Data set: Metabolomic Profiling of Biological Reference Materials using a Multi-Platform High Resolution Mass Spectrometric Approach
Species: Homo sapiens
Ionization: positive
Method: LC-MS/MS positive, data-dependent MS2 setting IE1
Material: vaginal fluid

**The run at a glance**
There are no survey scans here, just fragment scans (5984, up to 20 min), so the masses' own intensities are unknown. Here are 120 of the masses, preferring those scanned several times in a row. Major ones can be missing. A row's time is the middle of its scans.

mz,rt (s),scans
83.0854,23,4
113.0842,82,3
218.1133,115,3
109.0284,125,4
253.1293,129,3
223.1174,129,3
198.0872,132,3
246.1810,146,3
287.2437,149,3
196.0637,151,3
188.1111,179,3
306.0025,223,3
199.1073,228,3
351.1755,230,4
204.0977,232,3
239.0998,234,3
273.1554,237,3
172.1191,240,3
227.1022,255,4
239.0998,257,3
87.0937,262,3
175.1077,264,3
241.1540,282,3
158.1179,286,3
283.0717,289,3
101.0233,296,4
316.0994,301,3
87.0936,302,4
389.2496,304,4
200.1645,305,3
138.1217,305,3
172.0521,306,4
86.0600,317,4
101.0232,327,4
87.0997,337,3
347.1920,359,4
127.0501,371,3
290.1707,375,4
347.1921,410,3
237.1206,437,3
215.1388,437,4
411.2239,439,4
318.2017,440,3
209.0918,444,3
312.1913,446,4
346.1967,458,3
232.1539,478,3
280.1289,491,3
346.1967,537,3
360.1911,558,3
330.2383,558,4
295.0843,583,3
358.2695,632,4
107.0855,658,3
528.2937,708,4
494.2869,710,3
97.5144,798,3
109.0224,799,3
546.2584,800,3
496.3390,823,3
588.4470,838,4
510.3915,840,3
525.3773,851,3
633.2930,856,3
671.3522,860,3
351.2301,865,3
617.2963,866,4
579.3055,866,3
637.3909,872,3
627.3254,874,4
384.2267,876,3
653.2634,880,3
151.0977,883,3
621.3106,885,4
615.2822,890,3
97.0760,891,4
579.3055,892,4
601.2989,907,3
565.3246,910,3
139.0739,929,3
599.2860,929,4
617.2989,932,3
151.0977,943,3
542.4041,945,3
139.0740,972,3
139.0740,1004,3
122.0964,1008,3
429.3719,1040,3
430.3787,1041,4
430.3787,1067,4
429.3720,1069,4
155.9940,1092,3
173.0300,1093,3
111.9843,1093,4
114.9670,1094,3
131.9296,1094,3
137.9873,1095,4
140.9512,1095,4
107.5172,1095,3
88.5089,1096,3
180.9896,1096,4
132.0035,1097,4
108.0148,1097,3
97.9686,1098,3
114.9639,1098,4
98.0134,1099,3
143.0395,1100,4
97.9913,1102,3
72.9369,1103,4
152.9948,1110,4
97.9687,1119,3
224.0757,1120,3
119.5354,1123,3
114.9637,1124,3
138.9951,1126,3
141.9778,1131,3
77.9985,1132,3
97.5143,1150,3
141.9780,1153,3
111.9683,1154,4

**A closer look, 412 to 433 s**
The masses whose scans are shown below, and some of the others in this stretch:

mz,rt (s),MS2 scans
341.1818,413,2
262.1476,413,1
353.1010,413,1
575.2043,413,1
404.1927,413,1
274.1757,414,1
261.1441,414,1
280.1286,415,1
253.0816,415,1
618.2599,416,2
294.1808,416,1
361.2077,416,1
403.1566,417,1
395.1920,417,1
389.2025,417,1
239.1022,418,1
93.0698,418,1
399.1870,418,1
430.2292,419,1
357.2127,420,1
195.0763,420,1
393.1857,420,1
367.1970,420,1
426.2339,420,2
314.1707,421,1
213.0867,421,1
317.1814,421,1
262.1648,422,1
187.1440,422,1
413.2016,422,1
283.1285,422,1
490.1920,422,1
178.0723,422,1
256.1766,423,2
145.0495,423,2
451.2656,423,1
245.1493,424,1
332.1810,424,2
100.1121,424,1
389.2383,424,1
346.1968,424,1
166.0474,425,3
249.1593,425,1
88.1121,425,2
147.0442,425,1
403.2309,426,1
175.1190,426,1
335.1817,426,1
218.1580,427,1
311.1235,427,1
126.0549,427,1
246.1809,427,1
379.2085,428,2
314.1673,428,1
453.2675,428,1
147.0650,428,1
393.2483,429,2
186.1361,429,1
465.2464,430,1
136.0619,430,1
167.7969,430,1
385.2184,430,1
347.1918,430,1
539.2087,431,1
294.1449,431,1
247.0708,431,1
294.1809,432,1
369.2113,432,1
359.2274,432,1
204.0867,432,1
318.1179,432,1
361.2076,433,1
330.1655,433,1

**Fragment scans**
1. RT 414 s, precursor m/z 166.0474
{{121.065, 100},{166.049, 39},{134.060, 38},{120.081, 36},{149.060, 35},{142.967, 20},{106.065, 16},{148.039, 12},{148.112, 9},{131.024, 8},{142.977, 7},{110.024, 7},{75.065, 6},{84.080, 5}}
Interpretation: The ion is C6H9NNaO3+. Another ion of the same compound would help confirm this.

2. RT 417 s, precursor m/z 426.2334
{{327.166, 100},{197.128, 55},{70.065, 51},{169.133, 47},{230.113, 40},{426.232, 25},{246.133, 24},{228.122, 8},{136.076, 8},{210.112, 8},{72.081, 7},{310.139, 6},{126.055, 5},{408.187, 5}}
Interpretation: C19H32N5O6+; most likely C19H31N5O6 as [M+H]+. No structure assigned. Estimated probability 0.91.
Annotated peaks:
70.065 = C4H8N+
72.081 = C4H10N+
126.055 = C6H8NO2+
136.076 = C8H10NO+
169.133 = C9H17N2O+
197.128 = C10H17N2O2+
210.112 = C11H16NO3+
228.122 = C11H18NO4+
230.113 = C9H16N3O4+
246.133 = C11H20NO5+
310.139 = C14H20N3O5+
327.166 = C14H23N4O5+ (loss of C5H9NO)
426.232 = C19H32N5O6+ (precursor)
Chance of each structure for C19H31N5O6 [M+H]+:
CC(C)C(N)C(=O)N1CCCC1C(=O)N1CCCC1C(=O)NC(CC(N)=O)C(=O)O (in silico), p=0.16
something else, p=0.84

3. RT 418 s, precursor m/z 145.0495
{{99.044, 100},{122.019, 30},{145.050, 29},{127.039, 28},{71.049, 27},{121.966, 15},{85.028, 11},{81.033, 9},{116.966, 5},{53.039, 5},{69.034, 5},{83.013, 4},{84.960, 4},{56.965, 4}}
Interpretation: The ion is C6H9O4+. Estimated probability 1.00.
Annotated peaks:
53.039 = C4H5+ (loss of C2H4O4)
69.034 = C4H5O+ (loss of C2H4O3)
71.049 = C4H7O+ (loss of C2H2O3)
81.033 = C5H5O+ (loss of CH2O2 + H2O)
83.013 = C4H3O2+ (loss of C2H6O2)
85.028 = C4H5O2+ (loss of C2H4O2)
99.044 = C5H7O2+ (loss of CH2O2)
127.039 = C6H7O3+ (loss of H2O)
145.050 = C6H9O4+ (precursor)

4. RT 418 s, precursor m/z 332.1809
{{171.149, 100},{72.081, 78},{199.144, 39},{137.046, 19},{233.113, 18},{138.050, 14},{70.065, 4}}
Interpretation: C14H26N3O6+; most likely C14H25N3O6 as [M+H]+. No structure assigned. Estimated probability 0.98.
Annotated peaks:
70.065 = C4H8N+
72.081 = C4H10N+
171.149 = C9H19N2O+
199.144 = C10H19N2O2+
233.113 = C9H17N2O5+ (loss of C5H9NO)
Chance of each structure for C14H25N3O6 [M+H]+:
Val-Val-Asp, CC(C)C(N)C(=O)NC(C(=O)NC(CC(=O)O)C(=O)O)C(C)C, p=0.48
something else, p=0.52

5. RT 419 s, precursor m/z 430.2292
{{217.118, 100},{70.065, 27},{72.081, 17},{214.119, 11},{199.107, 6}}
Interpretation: Best ion formula, uncertain: C18H32N5O7+. Estimated probability 0.86.
Annotated peaks:
70.065 = C4H8N+
72.081 = C4H10N+
199.107 = C9H15N2O3+
214.119 = C9H16N3O3+
217.118 = C9H17N2O4+

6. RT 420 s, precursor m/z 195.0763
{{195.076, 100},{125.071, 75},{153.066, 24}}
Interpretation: The ion is C9H11N2O3+. Estimated probability 1.00.
Annotated peaks:
125.071 = C6H9N2O+ (loss of C3H2O2)
153.066 = C7H9N2O2+ (loss of C2H2O)
195.076 = C9H11N2O3+ (precursor)

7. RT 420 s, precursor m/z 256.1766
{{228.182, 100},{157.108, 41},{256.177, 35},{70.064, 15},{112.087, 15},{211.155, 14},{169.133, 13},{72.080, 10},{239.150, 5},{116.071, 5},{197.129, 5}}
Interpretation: Best ion formula, uncertain: C11H22N5O2+. Estimated probability 0.66.
Annotated peaks:
70.064 = C4H8N+
72.080 = C4H10N+
112.087 = C5H10N3+
116.071 = C5H10NO2+
157.108 = C6H13N4O+ (loss of C5H9NO)
169.133 = C9H17N2O+ (loss of C2H5N3O)
197.129 = C10H17N2O2+ (loss of CH5N3)
211.155 = C10H19N4O+ (loss of CH3NO)
228.182 = C10H22N5O+ (loss of CO)
239.150 = C11H19N4O2+ (loss of NH3)
256.177 = C11H22N5O2+ (precursor)

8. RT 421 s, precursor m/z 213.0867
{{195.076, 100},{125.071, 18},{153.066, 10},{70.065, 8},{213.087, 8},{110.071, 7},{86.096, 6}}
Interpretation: The ion is C9H13N2O4+. Estimated probability 1.00.
Annotated peaks:
70.065 = C4H8N+
125.071 = C6H9N2O+ (loss of C3H4O3)
153.066 = C7H9N2O2+ (loss of C2H4O2)
195.076 = C9H11N2O3+ (loss of H2O)
213.087 = C9H13N2O4+ (precursor)

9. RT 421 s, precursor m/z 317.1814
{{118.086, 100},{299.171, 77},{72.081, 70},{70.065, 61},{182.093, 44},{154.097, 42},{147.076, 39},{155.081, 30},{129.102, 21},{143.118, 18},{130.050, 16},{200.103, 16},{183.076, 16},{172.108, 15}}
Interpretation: C13H25N4O5+; most likely C13H24N4O5 as [M+H]+. No structure assigned. Estimated probability 0.98.
Annotated peaks:
70.065 = C4H8N+
72.081 = C4H10N+
118.086 = C5H12NO2+
129.102 = C6H13N2O+
130.050 = C5H8NO3+
143.118 = C7H15N2O+
147.076 = C5H11N2O3+
154.097 = C7H12N3O+
155.081 = C7H11N2O2+
172.108 = C7H14N3O2+
182.093 = C8H12N3O2+
183.076 = C8H11N2O3+
200.103 = C8H14N3O3+
299.171 = C13H23N4O4+ (loss of H2O)
Chance of each structure for C13H24N4O5 [M+H]+:
Gln-Ala-Val, CC(NC(=O)C(N)CCC(N)=O)C(=O)NC(C(=O)O)C(C)C, p=0.47
something else, p=0.53

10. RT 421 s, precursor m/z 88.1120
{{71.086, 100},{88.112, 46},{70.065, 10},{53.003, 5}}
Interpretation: The ion is C5H14N+. Estimated probability 0.93.
Annotated peaks:
71.086 = C5H11+ (loss of NH3)
88.112 = C5H14N+ (precursor)

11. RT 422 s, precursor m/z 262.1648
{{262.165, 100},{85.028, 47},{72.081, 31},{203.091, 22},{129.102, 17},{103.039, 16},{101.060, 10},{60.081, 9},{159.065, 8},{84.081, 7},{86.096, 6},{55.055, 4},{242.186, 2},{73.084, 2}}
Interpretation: CAR 5:0;O, C12H23NO5, [M+H]+; acylcarnitine by its class-specific fragments.
Annotated peaks:
55.055 = C4H7+
60.081 = C3H10N+
72.081 = C4H10N+
84.081 = C5H10N+
85.028 = C4H5O2+
86.096 = C5H12N+
101.060 = C5H9O2+
103.039 = C4H7O3+
159.065 = C7H11O4+
203.091 = C9H15O5+ (loss of C3H9N)
262.165 = C12H24NO5+ (precursor)

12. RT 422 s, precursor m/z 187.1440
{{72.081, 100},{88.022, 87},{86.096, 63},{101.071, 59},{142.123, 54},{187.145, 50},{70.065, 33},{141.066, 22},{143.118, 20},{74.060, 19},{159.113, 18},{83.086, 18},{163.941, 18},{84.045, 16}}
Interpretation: The ion is C9H19N2O2+. Estimated probability 0.98.
Annotated peaks:
70.065 = C4H8N+
72.081 = C4H10N+
74.060 = C3H8NO+
83.086 = C6H11+
84.045 = C4H6NO+
86.096 = C5H12N+
101.071 = C4H9N2O+ (loss of C5H10O)
142.123 = C8H16NO+ (loss of CH3NO)
143.118 = C7H15N2O+ (loss of C2H4O)
159.113 = C7H15N2O2+ (loss of C2H4)
187.145 = C9H19N2O2+ (precursor)

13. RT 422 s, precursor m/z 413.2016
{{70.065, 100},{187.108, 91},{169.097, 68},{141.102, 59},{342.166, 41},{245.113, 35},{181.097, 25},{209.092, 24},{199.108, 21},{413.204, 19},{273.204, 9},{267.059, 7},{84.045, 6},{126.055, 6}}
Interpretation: C18H29N4O7+; most likely C18H28N4O7 as [M+H]+. No structure assigned. Estimated probability 0.93. Likely class: Polypeptides.
Annotated peaks:
70.065 = C4H8N+
84.045 = C4H6NO+
126.055 = C6H8NO2+
141.102 = C7H13N2O+
169.097 = C8H13N2O2+
181.097 = C9H13N2O2+
187.108 = C8H15N2O3+
199.108 = C9H15N2O3+
209.092 = C10H13N2O3+
245.113 = C10H17N2O5+
342.166 = C15H24N3O6+ (loss of C3H5NO)
413.204 = C18H29N4O7+ (precursor)
Chance of each structure for C18H28N4O7 [M+H]+:
CC(NC(=O)C1CCCN1C(=O)C(CCC(=O)O)NC(=O)C1CCCN1)C(=O)O (in silico), p=0.16
CC(NC(=O)C1CCCN1C(=O)C1CCCN1C(=O)C(N)CCC(=O)O)C(=O)O (in silico), p=0.03
something else, p=0.81

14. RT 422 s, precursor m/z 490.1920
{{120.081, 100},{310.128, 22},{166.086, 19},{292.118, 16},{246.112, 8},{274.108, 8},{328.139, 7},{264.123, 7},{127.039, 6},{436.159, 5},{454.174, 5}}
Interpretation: The ion is C21H32NO12+. Estimated probability 1.00.
Annotated peaks:
120.081 = C8H10N+
127.039 = C6H7O3+
166.086 = C9H12NO2+
246.112 = C14H16NO3+
264.123 = C14H18NO4+
292.118 = C15H18NO5+
310.128 = C15H20NO6+
328.139 = C15H22NO7+
436.159 = C21H26NO9+ (loss of 3 H2O)

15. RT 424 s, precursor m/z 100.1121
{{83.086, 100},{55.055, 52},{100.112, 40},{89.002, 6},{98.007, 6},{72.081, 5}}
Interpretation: The ion is C6H14N+. Estimated probability 1.00.
Annotated peaks:
55.055 = C4H7+ (loss of C2H7N)
72.081 = C4H10N+ (loss of C2H4)
83.086 = C6H11+ (loss of NH3)
100.112 = C6H14N+ (precursor)

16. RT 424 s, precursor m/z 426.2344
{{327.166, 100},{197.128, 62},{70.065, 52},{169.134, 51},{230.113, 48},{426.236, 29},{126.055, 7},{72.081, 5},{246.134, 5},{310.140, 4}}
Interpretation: C19H32N5O6+; most likely C19H31N5O6 as [M+H]+. No structure assigned. Estimated probability 0.92.
Annotated peaks:
70.065 = C4H8N+
72.081 = C4H10N+
126.055 = C6H8NO2+
169.134 = C9H17N2O+
197.128 = C10H17N2O2+
230.113 = C9H16N3O4+
310.140 = C14H20N3O5+
327.166 = C14H23N4O5+ (loss of C5H9NO)
426.236 = C19H32N5O6+ (precursor)
Chance of each structure for C19H31N5O6 [M+H]+:
CC(C)C(N)C(=O)N1CCCC1C(=O)N1CCCC1C(=O)NC(CC(N)=O)C(=O)O (in silico), p=0.16
something else, p=0.84

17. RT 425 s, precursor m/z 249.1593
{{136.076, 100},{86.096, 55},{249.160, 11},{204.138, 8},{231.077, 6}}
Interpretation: Best ion formula, uncertain: C14H21N2O2+. Estimated probability 0.88.
Annotated peaks:
86.096 = C5H12N+
136.076 = C8H10NO+
204.138 = C13H18NO+ (loss of CH3NO)
249.160 = C14H21N2O2+ (precursor)

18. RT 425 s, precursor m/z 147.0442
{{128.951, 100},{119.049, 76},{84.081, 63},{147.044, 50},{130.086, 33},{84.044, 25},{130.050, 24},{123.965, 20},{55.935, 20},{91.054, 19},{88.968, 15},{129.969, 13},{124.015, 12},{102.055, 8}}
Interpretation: Precursor loses CO to 119.049. By mass alone: 91.054 C7H7+, 84.081 C5H10N+, 84.044 C4H6NO+. Possible markers: 91.054 (benzyl or tropylium), 84.081 (lysine or pipecolate immonium), 84.044 (glutamate or glutamine fragment).

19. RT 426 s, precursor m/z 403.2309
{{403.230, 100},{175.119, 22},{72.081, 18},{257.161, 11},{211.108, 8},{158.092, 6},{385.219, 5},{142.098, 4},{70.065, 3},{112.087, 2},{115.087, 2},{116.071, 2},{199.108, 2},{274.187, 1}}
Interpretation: Level 3: related to the [M+H]+ ion of Valylarginine, CC(C)C(N)C(=O)NC(CCCN=C(N)N)C(=O)O, with +C5H7NO3 (+129.0426 Da). 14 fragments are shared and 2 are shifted. Ion C16H31N6O6+, neutral C16H30N6O6. The link is tentative.
Annotated peaks:
70.065 = C4H8N+
72.081 = C4H10N+
112.087 = C5H10N3+
115.087 = C5H11N2O+
116.071 = C5H10NO2+
142.098 = C6H12N3O+
158.092 = C6H12N3O2+
175.119 = C6H15N4O2+
199.108 = C9H15N2O3+
257.161 = C11H21N4O3+
274.187 = C11H24N5O3+
385.219 = C16H29N6O5+ (loss of H2O)
403.230 = C16H31N6O6+ (precursor)

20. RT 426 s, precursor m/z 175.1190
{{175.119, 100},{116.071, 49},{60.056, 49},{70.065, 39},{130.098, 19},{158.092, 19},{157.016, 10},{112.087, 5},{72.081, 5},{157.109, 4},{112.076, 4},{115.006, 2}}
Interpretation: Neutral formula C6H14N4O2 ([M+H]+); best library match Arginine, SMILES N=C(N)NCCCC(N)C(=O)O.
Annotated peaks:
70.065 = C4H8N+
72.081 = C4H10N+
112.087 = C5H10N3+ (loss of CH5NO2)
116.071 = C5H10NO2+ from *CCCC(N)C(=O)O
130.098 = C5H12N3O+ (loss of CH3NO)
157.109 = C6H13N4O+ (loss of H2O)
158.092 = C6H12N3O2+ (loss of NH3)
175.119 = C6H15N4O2+ (precursor)

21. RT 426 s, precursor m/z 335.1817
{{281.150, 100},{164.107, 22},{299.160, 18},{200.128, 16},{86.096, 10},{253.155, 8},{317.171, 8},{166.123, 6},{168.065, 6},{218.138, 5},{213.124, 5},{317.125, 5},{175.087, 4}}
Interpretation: C14H27N2O7+; most likely C14H26N2O7 as [M+H]+. No structure assigned. Estimated probability 0.92.
Annotated peaks:
86.096 = C5H12N+
164.107 = C10H14NO+
166.123 = C10H16NO+
168.065 = C8H10NO3+
175.087 = C10H11N2O+
200.128 = C10H18NO3+
213.124 = C10H17N2O3+
218.138 = C10H20NO4+
253.155 = C13H21N2O3+
281.150 = C14H21N2O4+ (loss of 3 H2O)
299.160 = C14H23N2O5+ (loss of 2 H2O)
317.171 = C14H25N2O6+ (loss of H2O)

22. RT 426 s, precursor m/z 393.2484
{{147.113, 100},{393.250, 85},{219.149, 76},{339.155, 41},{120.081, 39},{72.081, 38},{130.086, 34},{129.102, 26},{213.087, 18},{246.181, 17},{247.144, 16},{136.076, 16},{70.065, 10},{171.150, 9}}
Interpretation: Best ion formula, uncertain: C20H33N4O4+. Estimated probability 0.58.
Annotated peaks:
70.065 = C4H8N+
72.081 = C4H10N+
120.081 = C8H10N+
129.102 = C6H13N2O+
130.086 = C6H12NO2+
136.076 = C8H10NO+
147.113 = C6H15N2O2+
171.150 = C9H19N2O+
213.087 = C9H13N2O4+
219.149 = C13H19N2O+
246.181 = C11H24N3O3+
247.144 = C14H19N2O2+
393.250 = C20H33N4O4+ (precursor)
Chance of each structure for C20H32N4O4 [M+H]+:
phenylalanylvalyllysine, CC(C)C(NC(=O)C(N)Cc1ccccc1)C(=O)NC(CCCCN)C(=O)O, p=0.31
valylphenylalanyllysine, CC(C)C(N)C(=O)NC(Cc1ccccc1)C(=O)NC(CCCCN)C(=O)O, p=0.11
something else, p=0.58

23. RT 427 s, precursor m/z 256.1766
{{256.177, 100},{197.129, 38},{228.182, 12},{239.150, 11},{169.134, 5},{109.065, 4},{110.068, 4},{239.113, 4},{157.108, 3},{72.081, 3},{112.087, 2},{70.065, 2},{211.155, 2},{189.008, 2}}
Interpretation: C11H22N5O2+; most likely C11H21N5O2 as [M+H]+. No structure assigned. Estimated probability 0.88.
Annotated peaks:
70.065 = C4H8N+
72.081 = C4H10N+
109.065 = C7H9O+
112.087 = C5H10N3+
157.108 = C6H13N4O+ (loss of C5H9NO)
169.134 = C9H17N2O+ (loss of C2H5N3O)
197.129 = C10H17N2O2+ (loss of CH5N3)
211.155 = C10H19N4O+ (loss of CH3NO)
228.182 = C10H22N5O+ (loss of CO)
239.150 = C11H19N4O2+ (loss of NH3)
256.177 = C11H22N5O2+ (precursor)
Chance of each structure for C11H21N5O2 [M+H]+:
CC(C)C1NC(=O)C(CCCNC(=N)N)NC1=O (in silico), p=0.15
something else, p=0.85

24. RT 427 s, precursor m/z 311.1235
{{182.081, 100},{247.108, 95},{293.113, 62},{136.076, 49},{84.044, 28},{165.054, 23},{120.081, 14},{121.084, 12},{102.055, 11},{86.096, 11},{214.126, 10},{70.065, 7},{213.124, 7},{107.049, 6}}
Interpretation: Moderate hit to alpha-Glutamyl-Tyrosine, O=C(O)CCC(N)C(O)=NC(Cc1ccc(O)cc1)C(=O)O; C14H18N2O6 as [M+H]+. The formula is firmer than the structure.
Annotated peaks:
84.044 = C4H6NO+
102.055 = C4H8NO2+
136.076 = C8H10NO+
165.054 = C9H9O3+
182.081 = C9H12NO3+
247.108 = C13H15N2O3+ (loss of CH2O2 + H2O)
293.113 = C14H17N2O5+ (loss of H2O)

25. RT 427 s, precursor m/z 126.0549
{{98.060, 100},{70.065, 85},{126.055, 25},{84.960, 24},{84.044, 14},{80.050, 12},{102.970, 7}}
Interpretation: The ion is C6H8NO2+. Estimated probability 0.99.
Annotated peaks:
70.065 = C4H8N+ (loss of C2O2)
80.050 = C5H6N+ (loss of CH2O2)
84.044 = C4H6NO+ (loss of C2H2O)
98.060 = C5H8NO+ (loss of CO)
126.055 = C6H8NO2+ (precursor)

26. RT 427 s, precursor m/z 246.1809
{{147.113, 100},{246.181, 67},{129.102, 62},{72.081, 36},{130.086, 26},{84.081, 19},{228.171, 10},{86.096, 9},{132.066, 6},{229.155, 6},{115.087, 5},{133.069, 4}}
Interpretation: The ion is C11H24N3O3+. Estimated probability 1.00.
Annotated peaks:
72.081 = C4H10N+
84.081 = C5H10N+
86.096 = C5H12N+
115.087 = C5H11N2O+
129.102 = C6H13N2O+
130.086 = C6H12NO2+
132.066 = C5H10NO3+
147.113 = C6H15N2O2+ (loss of C5H9NO)
228.171 = C11H22N3O2+ (loss of H2O)
229.155 = C11H21N2O3+ (loss of NH3)
246.181 = C11H24N3O3+ (precursor)

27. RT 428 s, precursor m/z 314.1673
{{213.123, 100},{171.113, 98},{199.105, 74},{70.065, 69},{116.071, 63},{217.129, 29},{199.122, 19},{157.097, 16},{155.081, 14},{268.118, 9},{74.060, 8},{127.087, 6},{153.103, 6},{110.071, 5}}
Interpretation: By mass alone: 171.113 C8H15N2O2+, 157.097 C7H13N2O2+, 127.087 C6H11N2O+, 116.071 C5H10NO2+, 110.071 C5H8N3+, 74.060 C3H8NO+, 70.065 C4H8N+. Possible markers: 70.065 (proline immonium).

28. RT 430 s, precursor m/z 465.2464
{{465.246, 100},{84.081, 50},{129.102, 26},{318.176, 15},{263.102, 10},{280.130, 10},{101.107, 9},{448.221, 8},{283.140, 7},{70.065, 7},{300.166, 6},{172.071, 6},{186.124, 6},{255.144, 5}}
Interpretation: C21H33N6O6+; most likely C21H32N6O6 as [M+H]+. No structure assigned. Estimated probability 0.97.
Annotated peaks:
70.065 = C4H8N+
84.081 = C5H10N+
101.107 = C5H13N2+
129.102 = C6H13N2O+
172.071 = C6H10N3O3+
186.124 = C8H16N3O2+
263.102 = C13H15N2O4+
280.130 = C13H18N3O4+
283.140 = C12H19N4O4+
300.166 = C12H22N5O4+
318.176 = C12H24N5O5+
448.221 = C21H30N5O6+ (loss of NH3)
465.246 = C21H33N6O6+ (precursor)
Chance of each structure for C21H32N6O6 [M+H]+:
NCCCCC(N)C(=O)NCC(=O)NC(CC(N)=O)C(=O)NC(Cc1ccccc1)C(=O)O (in silico), p=0.21
something else, p=0.79

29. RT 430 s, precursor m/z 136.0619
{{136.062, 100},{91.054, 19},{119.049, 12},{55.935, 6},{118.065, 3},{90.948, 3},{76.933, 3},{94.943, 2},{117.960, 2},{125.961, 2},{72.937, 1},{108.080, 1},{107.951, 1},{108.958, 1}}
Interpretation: The ion is C5H6N5+.

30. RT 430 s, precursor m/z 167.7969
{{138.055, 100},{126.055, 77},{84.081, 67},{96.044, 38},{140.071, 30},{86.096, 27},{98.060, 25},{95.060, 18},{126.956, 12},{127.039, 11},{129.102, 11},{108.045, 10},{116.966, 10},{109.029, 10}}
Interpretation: No annotation.

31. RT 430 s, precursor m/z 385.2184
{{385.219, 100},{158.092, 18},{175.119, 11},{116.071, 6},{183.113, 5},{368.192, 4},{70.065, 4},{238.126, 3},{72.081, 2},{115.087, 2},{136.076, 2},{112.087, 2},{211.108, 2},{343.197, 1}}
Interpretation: C16H29N6O5+; most likely C16H28N6O5 as [M+H]+. No structure assigned. Estimated probability 0.76. Likely class: Polypeptides.
Annotated peaks:
70.065 = C4H8N+
72.081 = C4H10N+
112.087 = C5H10N3+
115.087 = C5H11N2O+
116.071 = C5H10NO2+
136.076 = C8H10NO+
158.092 = C6H12N3O2+
175.119 = C6H15N4O2+
183.113 = C9H15N2O2+
211.108 = C10H15N2O3+
343.197 = C15H27N4O5+ (loss of CH2N2)
368.192 = C16H26N5O5+ (loss of NH3)
385.219 = C16H29N6O5+ (precursor)
Chance of each structure:
PyroGlu-Val-Arg, CC(C)C(NC(=O)C1CCC(=O)N1)C(=O)NC(CCCN=C(N)N)C(=O)O as [M+H]+, p=0.44
glutamylvalylarginine, CC(C)C(NC(=O)C(N)CCC(=O)O)C(=O)NC(CCCN=C(N)N)C(=O)O as [M+H-H2O]+, p=0.13
something else, p=0.43

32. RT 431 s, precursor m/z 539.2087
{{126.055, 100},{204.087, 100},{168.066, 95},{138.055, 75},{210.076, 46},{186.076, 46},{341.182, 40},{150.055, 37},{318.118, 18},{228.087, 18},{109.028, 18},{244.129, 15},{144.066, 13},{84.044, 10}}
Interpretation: Tentative: (NAG)(DAM)-None (C21H34N2O14, [M+H]+), CC(=O)NC1C(OC2C(COC(C)=O)OC(O)C(NC(C)=O)C2OC(C)C(=O)O)OC(CO)C(O)C1O, or a close isomer.
Annotated peaks:
126.055 = C6H8NO2+
138.055 = C7H8NO2+
144.066 = C6H10NO3+
150.055 = C8H8NO2+
168.066 = C8H10NO3+
186.076 = C8H12NO4+
204.087 = C8H14NO5+
210.076 = C10H12NO4+
228.087 = C10H14NO5+
318.118 = C13H20NO8+

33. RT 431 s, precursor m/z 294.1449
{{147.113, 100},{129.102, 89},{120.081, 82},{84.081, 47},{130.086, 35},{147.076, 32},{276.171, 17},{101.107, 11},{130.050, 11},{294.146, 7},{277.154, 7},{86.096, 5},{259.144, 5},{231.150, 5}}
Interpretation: Level 3: C14H19N3O4 | [M+H]+ | Phe-Gln or isomer | NC(=O)CCC(NC(=O)C(N)Cc1ccccc1)C(=O)O.
Annotated peaks:
84.081 = C5H10N+
86.096 = C5H12N+
101.107 = C5H13N2+
120.081 = C8H10N+
129.102 = C6H13N2O+
130.050 = C5H8NO3+
130.086 = C6H12NO2+
147.076 = C5H11N2O3+
147.113 = C6H15N2O2+
294.146 = C14H20N3O4+ (precursor)

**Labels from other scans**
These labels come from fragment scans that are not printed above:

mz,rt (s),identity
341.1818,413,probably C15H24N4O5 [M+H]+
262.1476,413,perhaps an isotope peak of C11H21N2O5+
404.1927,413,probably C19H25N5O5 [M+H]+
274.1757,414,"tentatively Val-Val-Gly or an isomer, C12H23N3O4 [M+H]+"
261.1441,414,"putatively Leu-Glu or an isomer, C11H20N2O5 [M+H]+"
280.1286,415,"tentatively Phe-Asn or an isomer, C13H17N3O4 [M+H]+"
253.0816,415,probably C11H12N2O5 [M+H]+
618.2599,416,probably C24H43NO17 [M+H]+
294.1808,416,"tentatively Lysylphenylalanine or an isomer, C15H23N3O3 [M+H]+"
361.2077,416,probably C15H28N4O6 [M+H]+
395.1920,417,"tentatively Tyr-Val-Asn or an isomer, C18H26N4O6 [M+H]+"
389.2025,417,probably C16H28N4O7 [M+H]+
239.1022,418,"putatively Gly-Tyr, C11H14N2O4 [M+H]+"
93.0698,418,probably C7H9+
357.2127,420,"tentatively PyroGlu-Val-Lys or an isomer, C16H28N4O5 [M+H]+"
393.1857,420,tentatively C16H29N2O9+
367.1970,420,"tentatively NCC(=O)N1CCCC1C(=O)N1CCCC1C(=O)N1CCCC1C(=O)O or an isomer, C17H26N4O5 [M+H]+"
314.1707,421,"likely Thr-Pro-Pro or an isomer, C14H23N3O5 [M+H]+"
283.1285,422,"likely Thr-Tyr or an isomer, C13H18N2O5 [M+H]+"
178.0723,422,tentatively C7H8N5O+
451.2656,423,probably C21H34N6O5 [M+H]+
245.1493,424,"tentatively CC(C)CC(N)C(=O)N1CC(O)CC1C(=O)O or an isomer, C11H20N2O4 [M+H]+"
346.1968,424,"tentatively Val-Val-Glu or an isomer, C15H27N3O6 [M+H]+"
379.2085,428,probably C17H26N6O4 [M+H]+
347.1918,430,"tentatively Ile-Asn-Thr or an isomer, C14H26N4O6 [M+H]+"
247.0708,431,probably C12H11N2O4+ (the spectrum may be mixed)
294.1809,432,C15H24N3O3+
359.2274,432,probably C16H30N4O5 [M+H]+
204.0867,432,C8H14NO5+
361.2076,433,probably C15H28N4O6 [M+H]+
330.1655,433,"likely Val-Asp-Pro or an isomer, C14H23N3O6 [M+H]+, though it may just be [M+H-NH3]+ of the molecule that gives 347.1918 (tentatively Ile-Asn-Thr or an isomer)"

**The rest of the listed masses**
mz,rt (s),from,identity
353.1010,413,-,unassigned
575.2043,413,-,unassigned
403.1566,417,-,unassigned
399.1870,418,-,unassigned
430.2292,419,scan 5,tentatively C18H32N5O7+
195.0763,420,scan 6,C9H11N2O3+
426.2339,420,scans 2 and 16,probably C19H31N5O6 [M+H]+
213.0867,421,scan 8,C9H13N2O4+
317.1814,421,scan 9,probably C13H24N4O5 [M+H]+
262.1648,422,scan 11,"CAR 5:0;O, C12H23NO5 [M+H]+"
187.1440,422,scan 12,C9H19N2O2+
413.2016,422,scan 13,probably C18H28N4O7 [M+H]+
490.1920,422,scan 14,C21H32NO12+
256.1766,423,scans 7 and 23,probably C11H21N5O2 [M+H]+
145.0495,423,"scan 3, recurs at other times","C6H9O4+ (perhaps background, or a peak's tail)"
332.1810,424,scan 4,probably C14H25N3O6 [M+H]+
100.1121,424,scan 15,C6H14N+
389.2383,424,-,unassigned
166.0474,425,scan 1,probably C6H9NNaO3+
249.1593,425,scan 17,tentatively C14H21N2O2+
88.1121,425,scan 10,C5H14N+
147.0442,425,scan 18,unassigned
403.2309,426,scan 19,probably C16H30N6O6 [M+H]+
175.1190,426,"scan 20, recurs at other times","putatively Arginine, C6H14N4O2 [M+H]+ (perhaps background, or a peak's tail)"
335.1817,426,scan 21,probably C14H26N2O7 [M+H]+
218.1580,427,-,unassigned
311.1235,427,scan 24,"tentatively alpha-Glutamyl-Tyrosine or an isomer, C14H18N2O6 [M+H]+"
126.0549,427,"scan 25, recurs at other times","C6H8NO2+ (perhaps background, or a peak's tail)"
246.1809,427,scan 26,C11H24N3O3+
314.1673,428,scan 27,unassigned
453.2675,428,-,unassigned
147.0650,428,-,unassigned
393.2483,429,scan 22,tentatively C20H33N4O4+
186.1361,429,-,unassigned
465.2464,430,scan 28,probably C21H32N6O6 [M+H]+
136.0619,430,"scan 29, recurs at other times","probably C5H6N5+ (perhaps background, or a peak's tail)"
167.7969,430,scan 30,unassigned
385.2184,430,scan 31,probably C16H28N6O5 [M+H]+
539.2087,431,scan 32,"tentatively (NAG)(DAM)-None or an isomer, C21H34N2O14 [M+H]+"
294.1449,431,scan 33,"tentatively Phe-Gln or an isomer, C14H19N3O4 [M+H]+"
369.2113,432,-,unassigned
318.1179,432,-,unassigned